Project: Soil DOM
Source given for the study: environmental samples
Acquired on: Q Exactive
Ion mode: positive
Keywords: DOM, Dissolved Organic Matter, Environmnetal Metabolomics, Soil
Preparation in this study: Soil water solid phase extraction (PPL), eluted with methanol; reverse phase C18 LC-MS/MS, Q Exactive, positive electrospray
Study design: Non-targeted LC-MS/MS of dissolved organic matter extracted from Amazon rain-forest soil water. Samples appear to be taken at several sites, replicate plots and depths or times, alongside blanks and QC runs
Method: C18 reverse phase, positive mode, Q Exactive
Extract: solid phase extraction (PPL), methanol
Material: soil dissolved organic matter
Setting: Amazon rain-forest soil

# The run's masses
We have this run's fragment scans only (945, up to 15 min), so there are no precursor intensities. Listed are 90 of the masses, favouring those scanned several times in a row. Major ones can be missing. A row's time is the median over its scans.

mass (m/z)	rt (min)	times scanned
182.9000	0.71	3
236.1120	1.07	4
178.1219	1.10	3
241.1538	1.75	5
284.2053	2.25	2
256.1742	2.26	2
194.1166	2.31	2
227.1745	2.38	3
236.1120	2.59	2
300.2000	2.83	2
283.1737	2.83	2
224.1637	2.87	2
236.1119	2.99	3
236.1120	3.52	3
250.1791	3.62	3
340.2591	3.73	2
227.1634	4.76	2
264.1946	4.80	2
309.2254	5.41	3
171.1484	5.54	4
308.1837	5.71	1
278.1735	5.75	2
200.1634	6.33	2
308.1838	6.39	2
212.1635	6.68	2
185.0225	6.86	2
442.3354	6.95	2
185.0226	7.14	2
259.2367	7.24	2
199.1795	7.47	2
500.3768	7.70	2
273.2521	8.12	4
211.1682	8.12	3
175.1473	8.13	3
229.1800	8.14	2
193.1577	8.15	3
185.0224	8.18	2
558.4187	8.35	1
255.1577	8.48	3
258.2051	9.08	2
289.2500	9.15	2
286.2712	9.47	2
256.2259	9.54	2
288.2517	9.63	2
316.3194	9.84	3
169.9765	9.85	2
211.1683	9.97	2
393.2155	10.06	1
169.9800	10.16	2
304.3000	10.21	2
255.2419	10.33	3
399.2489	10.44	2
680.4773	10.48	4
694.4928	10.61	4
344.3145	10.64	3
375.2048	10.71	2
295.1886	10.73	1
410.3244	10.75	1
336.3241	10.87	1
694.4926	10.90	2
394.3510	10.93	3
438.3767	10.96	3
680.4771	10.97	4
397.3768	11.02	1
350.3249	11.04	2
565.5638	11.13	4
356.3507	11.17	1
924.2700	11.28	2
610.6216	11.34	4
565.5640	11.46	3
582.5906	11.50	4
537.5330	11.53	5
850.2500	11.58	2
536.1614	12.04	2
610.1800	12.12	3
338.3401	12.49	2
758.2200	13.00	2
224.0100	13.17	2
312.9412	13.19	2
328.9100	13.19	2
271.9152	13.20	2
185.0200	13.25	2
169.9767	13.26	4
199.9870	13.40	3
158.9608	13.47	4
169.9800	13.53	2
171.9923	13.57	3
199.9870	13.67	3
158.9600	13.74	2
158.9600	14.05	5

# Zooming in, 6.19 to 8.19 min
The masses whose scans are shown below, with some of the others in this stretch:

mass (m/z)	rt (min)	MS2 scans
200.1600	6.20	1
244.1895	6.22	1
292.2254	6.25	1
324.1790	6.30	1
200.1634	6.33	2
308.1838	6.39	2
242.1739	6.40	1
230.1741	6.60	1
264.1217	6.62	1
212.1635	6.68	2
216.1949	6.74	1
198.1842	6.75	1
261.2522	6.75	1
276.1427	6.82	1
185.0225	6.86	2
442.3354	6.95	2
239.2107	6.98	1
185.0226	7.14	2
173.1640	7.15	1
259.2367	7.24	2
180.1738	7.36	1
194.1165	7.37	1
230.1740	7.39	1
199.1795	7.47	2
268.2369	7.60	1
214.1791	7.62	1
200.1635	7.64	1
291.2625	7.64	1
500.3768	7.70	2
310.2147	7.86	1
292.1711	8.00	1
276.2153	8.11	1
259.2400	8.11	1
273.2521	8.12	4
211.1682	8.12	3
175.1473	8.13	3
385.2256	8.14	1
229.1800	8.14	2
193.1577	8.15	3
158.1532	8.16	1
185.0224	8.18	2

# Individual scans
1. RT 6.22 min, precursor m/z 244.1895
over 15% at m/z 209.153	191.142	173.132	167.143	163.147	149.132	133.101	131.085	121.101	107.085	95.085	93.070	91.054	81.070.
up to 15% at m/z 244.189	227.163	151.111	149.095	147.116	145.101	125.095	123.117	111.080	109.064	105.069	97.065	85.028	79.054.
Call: C13H26NO3+; most likely C13H22O3 as [M+NH4]+. No structure assigned. (p = 0.95).
Possible structures for C13H22O3 [M+NH4]+ (probability):
- tridecane-2,7,12-trione, CC(=O)CCCCC(=O)CCCCC(C)=O, p=0.14
- none of these, p=0.86
Fragment ions:
- 79.054 C6H7+
- 81.070 C6H9+
- 85.028 C4H5O2+
- 91.054 C7H7+
- 93.070 C7H9+
- 95.085 C7H11+
- 97.065 C6H9O+
- 105.069 C8H9+
- 107.085 C8H11+
- 109.064 C7H9O+
- 111.080 C7H11O+
- 121.101 C9H13+
- 123.117 C9H15+
- 125.095 C8H13O+
- 131.085 C10H11+
- 133.101 C10H13+
- 145.101 C11H13+
- 147.116 C11H15+
- 149.095 C10H13O+
- 149.132 C11H17+
- 151.111 C10H15O+
- 163.147 C12H19+
- 167.143 C11H19O+
- 173.132 C13H17+
- 191.142 C13H19O+
- 209.153 C13H21O2+
- 227.163 C13H23O3+
- 244.189 precursor

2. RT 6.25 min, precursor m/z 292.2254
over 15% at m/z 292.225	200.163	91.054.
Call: C18H30NO2+; most likely C18H30NO2 as [M]+. No structure assigned. (p = 0.86).
Possible structures (probability):
- C[N+](C)(CCCCCCCCC(=O)O)Cc1ccccc1 as [M]+ (in silico), p=0.16
- 11-(benzylamino)undecanoic acid, O=C(O)CCCCCCCCCCNCc1ccccc1 as [M+H]+, p=0.04
- none of these, p=0.80
Fragment ions:
- 91.054 C7H7+
- 200.163 C11H22NO2+
- 292.225 precursor

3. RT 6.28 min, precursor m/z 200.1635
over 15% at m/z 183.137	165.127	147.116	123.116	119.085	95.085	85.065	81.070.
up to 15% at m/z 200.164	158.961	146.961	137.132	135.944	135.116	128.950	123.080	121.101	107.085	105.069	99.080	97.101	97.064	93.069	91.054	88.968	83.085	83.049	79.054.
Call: Composition C11H22NO2+; not identified further. (p = 0.96).
Fragment ions:
- 79.054 C6H7+
- 81.070 C6H9+
- 83.085 C6H11+
- 85.065 C5H9O+
- 91.054 C7H7+
- 93.069 C7H9+
- 95.085 C7H11+
- 97.064 C6H9O+
- 99.080 C6H11O+
- 105.069 C8H9+
- 107.085 C8H11+
- 119.085 C9H11+
- 121.101 C9H13+
- 123.116 C9H15+
- 137.132 C10H17+
- 147.116 C11H15+
- 165.127 C11H17O+
- 183.137 C11H19O2+
- 200.164 precursor

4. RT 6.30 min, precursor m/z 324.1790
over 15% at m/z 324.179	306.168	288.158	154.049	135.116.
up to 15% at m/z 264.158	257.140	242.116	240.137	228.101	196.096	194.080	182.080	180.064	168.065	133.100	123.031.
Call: C17H26NO5+; most likely C17H25NO5 as [M+H]+. No structure assigned. (p = 0.93).
Fragment ions:
- 135.116 C10H15+
- 154.049 C7H8NO3+
- 168.065 C8H10NO3+
- 182.080 C9H12NO3+
- 196.096 C10H14NO3+
- 228.101 C14H14NO2+
- 240.137 C16H18NO+
- 242.116 C15H16NO2+
- 264.158 C15H22NO3+
- 288.158 C17H22NO3+
- 306.168 C17H24NO4+
- 324.179 precursor

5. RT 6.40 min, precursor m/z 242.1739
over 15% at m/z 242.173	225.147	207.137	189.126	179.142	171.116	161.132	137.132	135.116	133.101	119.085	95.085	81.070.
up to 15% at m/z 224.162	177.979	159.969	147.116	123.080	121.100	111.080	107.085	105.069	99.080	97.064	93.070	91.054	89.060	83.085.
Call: Composition C13H24NO3+; not identified further. (p = 0.99).
Fragment ions:
- 81.070 C6H9+
- 83.085 C6H11+
- 91.054 C7H7+
- 93.070 C7H9+
- 95.085 C7H11+
- 97.064 C6H9O+
- 105.069 C8H9+
- 111.080 C7H11O+
- 119.085 C9H11+
- 121.100 C9H13+
- 123.080 C8H11O+
- 133.101 C10H13+
- 135.116 C10H15+
- 137.132 C10H17+
- 147.116 C11H15+
- 161.132 C12H17+
- 171.116 C13H15+
- 179.142 C12H19O+
- 189.126 C13H17O+
- 207.137 C13H19O2+
- 225.147 C13H21O3+
- 242.173 precursor

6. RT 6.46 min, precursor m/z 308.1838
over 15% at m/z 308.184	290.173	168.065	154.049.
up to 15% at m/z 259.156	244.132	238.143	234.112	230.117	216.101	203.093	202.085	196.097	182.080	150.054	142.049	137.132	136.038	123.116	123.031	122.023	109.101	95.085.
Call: C17H26NO4+; most likely C17H25NO4 as [M+H]+. No structure assigned. (p = 0.99).
Fragment ions:
- 109.101 C8H13+
- 136.038 C7H6NO2+
- 137.132 C10H17+
- 142.049 C6H8NO3+
- 154.049 C7H8NO3+
- 168.065 C8H10NO3+
- 182.080 C9H12NO3+
- 230.117 C14H16NO2+
- 244.132 C15H18NO2+
- 290.173 C17H24NO3+
- 308.184 precursor

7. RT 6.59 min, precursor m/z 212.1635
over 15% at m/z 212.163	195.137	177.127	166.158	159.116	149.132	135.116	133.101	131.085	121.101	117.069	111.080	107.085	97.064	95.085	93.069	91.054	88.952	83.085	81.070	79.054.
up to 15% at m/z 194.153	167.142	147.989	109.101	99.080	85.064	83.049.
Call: Composition C12H22NO2+; not identified further. (p = 1.00).
Fragment ions:
- 79.054 C6H7+
- 81.070 C6H9+
- 83.049 C5H7O+
- 83.085 C6H11+
- 85.064 C5H9O+
- 91.054 C7H7+
- 93.069 C7H9+
- 95.085 C7H11+
- 97.064 C6H9O+
- 99.080 C6H11O+
- 107.085 C8H11+
- 109.101 C8H13+
- 111.080 C7H11O+
- 117.069 C9H9+
- 121.101 C9H13+
- 131.085 C10H11+
- 133.101 C10H13+
- 135.116 C10H15+
- 149.132 C11H17+
- 159.116 C12H15+
- 166.158 C11H20N+
- 167.142 C11H19O+
- 177.127 C12H17O+
- 194.153 C12H20NO+
- 195.137 C12H19O2+
- 212.163 precursor

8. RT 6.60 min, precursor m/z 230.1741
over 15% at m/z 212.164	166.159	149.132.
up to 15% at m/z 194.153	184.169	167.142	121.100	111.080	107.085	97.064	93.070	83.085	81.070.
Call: C12H24NO3+; most likely C12H23NO3 as [M+H]+. No structure assigned. (p = 0.98).
Possible structures for C12H23NO3 [M+H]+ (probability):
- 12-amino-12-oxododecanoic acid, NC(=O)CCCCCCCCCCC(=O)O (in silico), p=0.21
- none of these, p=0.79
Fragment ions:
- 81.070 C6H9+
- 83.085 C6H11+
- 93.070 C7H9+
- 107.085 C8H11+
- 149.132 C11H17+
- 166.159 C11H20N+
- 167.142 C11H19O+
- 184.169 C11H22NO+
- 194.153 C12H20NO+
- 212.164 C12H22NO2+

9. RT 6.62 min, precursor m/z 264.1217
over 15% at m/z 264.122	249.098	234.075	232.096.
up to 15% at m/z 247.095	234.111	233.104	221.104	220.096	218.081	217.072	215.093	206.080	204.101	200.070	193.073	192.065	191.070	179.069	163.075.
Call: Composition C14H18NO4+; not identified further. (p = 1.00).
Fragment ions:
- 163.075 C10H11O2+
- 179.069 C10H11O3+
- 191.070 C11H11O3+
- 192.065 C10H10NO3+
- 200.070 C12H10NO2+
- 204.101 C12H14NO2+
- 206.080 C11H12NO3+
- 217.072 C12H11NO3+•
- 220.096 C12H14NO3+
- 232.096 C13H14NO3+
- 233.104 C13H15NO3+•
- 234.075 C12H12NO4+
- 234.111 C13H16NO3+
- 247.095 C14H15O4+
- 249.098 C13H15NO4+•
- 264.122 precursor

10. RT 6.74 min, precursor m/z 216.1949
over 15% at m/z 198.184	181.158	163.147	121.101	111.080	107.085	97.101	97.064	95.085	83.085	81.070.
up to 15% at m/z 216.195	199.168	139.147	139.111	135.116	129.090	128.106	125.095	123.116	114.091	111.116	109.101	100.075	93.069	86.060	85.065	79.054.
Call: Composition C12H26NO2+; not identified further. (p = 1.00).
Fragment ions:
- 79.054 C6H7+
- 81.070 C6H9+
- 83.085 C6H11+
- 85.065 C5H9O+
- 93.069 C7H9+
- 95.085 C7H11+
- 97.064 C6H9O+
- 97.101 C7H13+
- 100.075 C5H10NO+
- 107.085 C8H11+
- 109.101 C8H13+
- 111.080 C7H11O+
- 114.091 C6H12NO+
- 121.101 C9H13+
- 123.116 C9H15+
- 135.116 C10H15+
- 139.111 C9H15O+
- 163.147 C12H19+
- 181.158 C12H21O+
- 198.184 C12H24NO+
- 199.168 C12H23O2+
- 216.195 precursor

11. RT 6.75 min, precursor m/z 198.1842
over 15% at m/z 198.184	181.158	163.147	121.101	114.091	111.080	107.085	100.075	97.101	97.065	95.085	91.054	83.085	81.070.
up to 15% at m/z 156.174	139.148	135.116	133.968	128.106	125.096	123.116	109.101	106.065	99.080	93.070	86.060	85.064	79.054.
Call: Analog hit: 3-hydroxylauric acid | CCCCCCCCCC(O)CC(=O)O | [M+H-H2O]+ | delta -0.9840 | +HN -O. (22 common, 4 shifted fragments) Ion formula C12H24NO+. Most simply O replaced by NH (such as acid to amide), position undetermined. The formula is firmer than the structure.
Fragment ions:
- 79.054 C6H7+
- 81.070 C6H9+
- 83.085 C6H11+
- 85.064 C5H9O+
- 86.060 C4H8NO+
- 93.070 C7H9+
- 95.085 C7H11+
- 97.065 C6H9O+
- 97.101 C7H13+
- 99.080 C6H11O+
- 100.075 C5H10NO+
- 107.085 C8H11+
- 109.101 C8H13+
- 111.080 C7H11O+
- 114.091 C6H12NO+
- 121.101 C9H13+
- 123.116 C9H15+
- 125.096 C8H13O+
- 128.106 C7H14NO+
- 135.116 C10H15+
- 139.148 C10H19+
- 163.147 C12H19+
- 181.158 C12H21O+
- 198.184 precursor

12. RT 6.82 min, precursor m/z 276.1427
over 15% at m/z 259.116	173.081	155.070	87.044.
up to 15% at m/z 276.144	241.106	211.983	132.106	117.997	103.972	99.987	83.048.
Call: Composition C12H22NO6+; not identified further. (p = 1.00).
Fragment ions:
- 87.044 C4H7O2+
- 155.070 C8H11O3+
- 173.081 C8H13O4+
- 241.106 C12H17O5+
- 259.116 C12H19O6+
- 276.144 precursor

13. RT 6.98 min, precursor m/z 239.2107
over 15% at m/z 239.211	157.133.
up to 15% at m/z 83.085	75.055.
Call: C14H27N2O+; most likely C14H26N2O as [M+H]+. No structure assigned. (p = 0.96).
Fragment ions:
- 75.055 C2H7N2O+
- 83.085 C6H11+
- 157.133 C8H17N2O+
- 239.211 precursor

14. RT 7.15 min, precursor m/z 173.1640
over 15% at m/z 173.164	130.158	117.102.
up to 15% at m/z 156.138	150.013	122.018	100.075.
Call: C9H21N2O+; most likely C9H20N2O as [M+H]+. No structure assigned. (p = 0.99).
Possible structures for C9H20N2O [M+H]+ (probability):
- 1,1-dibutylurea, CCCCN(CCCC)C(N)=O, p=0.46
- none of these, p=0.54
Fragment ions:
- 100.075 C5H10NO+
- 117.102 C5H13N2O+
- 130.158 C8H20N+
- 156.138 C9H18NO+
- 173.164 precursor

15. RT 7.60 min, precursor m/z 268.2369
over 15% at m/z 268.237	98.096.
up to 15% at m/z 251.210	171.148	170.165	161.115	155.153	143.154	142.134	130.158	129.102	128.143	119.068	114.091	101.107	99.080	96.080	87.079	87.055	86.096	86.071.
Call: The ion is best explained as C15H30N3O+.
Fragment ions:
- 86.071 C3H8N3+
- 86.096 C5H12N+
- 87.055 C3H7N2O+
- 96.080 C6H10N+
- 98.096 C6H12N+
- 99.080 C6H11O+
- 101.107 C5H13N2+
- 114.091 C6H12NO+
- 128.143 C8H18N+
- 129.102 C6H13N2O+
- 130.158 C8H20N+
- 142.134 C7H16N3+
- 143.154 C8H19N2+
- 155.153 C9H19N2+
- 170.165 C9H20N3+
- 171.148 C9H19N2O+
- 251.210 C15H27N2O+
- 268.237 precursor

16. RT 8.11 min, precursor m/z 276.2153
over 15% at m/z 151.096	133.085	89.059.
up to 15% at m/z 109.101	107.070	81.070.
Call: Best ion formula, uncertain: C14H30NO4+. (p = 0.83).
Fragment ions:
- 109.101 C8H13+
- 151.096 C6H15O4+

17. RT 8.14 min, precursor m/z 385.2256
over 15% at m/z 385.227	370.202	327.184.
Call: Composition C26H29N2O+; not identified further. (p = 0.98).
Fragment ions:
- 327.184 C23H23N2+
- 370.202 C25H26N2O+•
- 385.227 precursor

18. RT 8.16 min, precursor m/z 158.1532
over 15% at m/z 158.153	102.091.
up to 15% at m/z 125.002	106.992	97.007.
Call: C9H20NO+; most likely C9H19NO as [M+H]+. No structure assigned. (p = 0.92).
Fragment ions:
- 102.091 C5H12NO+
- 158.153 precursor

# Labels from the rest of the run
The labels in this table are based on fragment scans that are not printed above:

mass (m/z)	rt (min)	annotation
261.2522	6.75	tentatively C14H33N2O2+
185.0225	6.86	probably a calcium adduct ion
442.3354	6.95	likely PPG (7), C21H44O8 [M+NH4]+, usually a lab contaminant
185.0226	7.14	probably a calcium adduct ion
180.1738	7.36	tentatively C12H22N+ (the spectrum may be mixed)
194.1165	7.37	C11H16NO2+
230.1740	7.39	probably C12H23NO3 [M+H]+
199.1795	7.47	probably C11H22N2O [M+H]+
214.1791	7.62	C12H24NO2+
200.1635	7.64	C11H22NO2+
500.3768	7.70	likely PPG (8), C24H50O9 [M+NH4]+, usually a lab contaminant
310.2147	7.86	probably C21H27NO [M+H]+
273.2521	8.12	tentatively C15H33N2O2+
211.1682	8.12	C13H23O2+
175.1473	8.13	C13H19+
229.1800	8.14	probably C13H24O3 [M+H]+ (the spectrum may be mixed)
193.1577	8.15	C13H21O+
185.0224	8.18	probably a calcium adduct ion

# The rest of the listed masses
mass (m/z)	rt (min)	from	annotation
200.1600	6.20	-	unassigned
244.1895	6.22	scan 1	probably C13H22O3 [M+NH4]+
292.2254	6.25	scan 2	probably C18H30NO2 [M]+
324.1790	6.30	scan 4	probably C17H25NO5 [M+H]+
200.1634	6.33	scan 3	C11H22NO2+
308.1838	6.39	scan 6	probably C17H25NO4 [M+H]+
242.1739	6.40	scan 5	C13H24NO3+
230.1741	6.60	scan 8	probably C12H23NO3 [M+H]+
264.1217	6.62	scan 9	C14H18NO4+
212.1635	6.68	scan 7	C12H22NO2+
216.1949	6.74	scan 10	C12H26NO2+
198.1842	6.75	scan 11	C12H24NO+
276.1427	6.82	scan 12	C12H22NO6+
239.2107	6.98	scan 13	probably C14H26N2O [M+H]+
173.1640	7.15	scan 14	probably C9H20N2O [M+H]+
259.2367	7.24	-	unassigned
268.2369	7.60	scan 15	C15H30N3O+
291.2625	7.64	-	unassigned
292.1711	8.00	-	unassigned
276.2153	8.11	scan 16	tentatively C14H30NO4+
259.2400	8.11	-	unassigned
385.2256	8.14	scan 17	C26H29N2O+
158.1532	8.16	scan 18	probably C9H19NO [M+H]+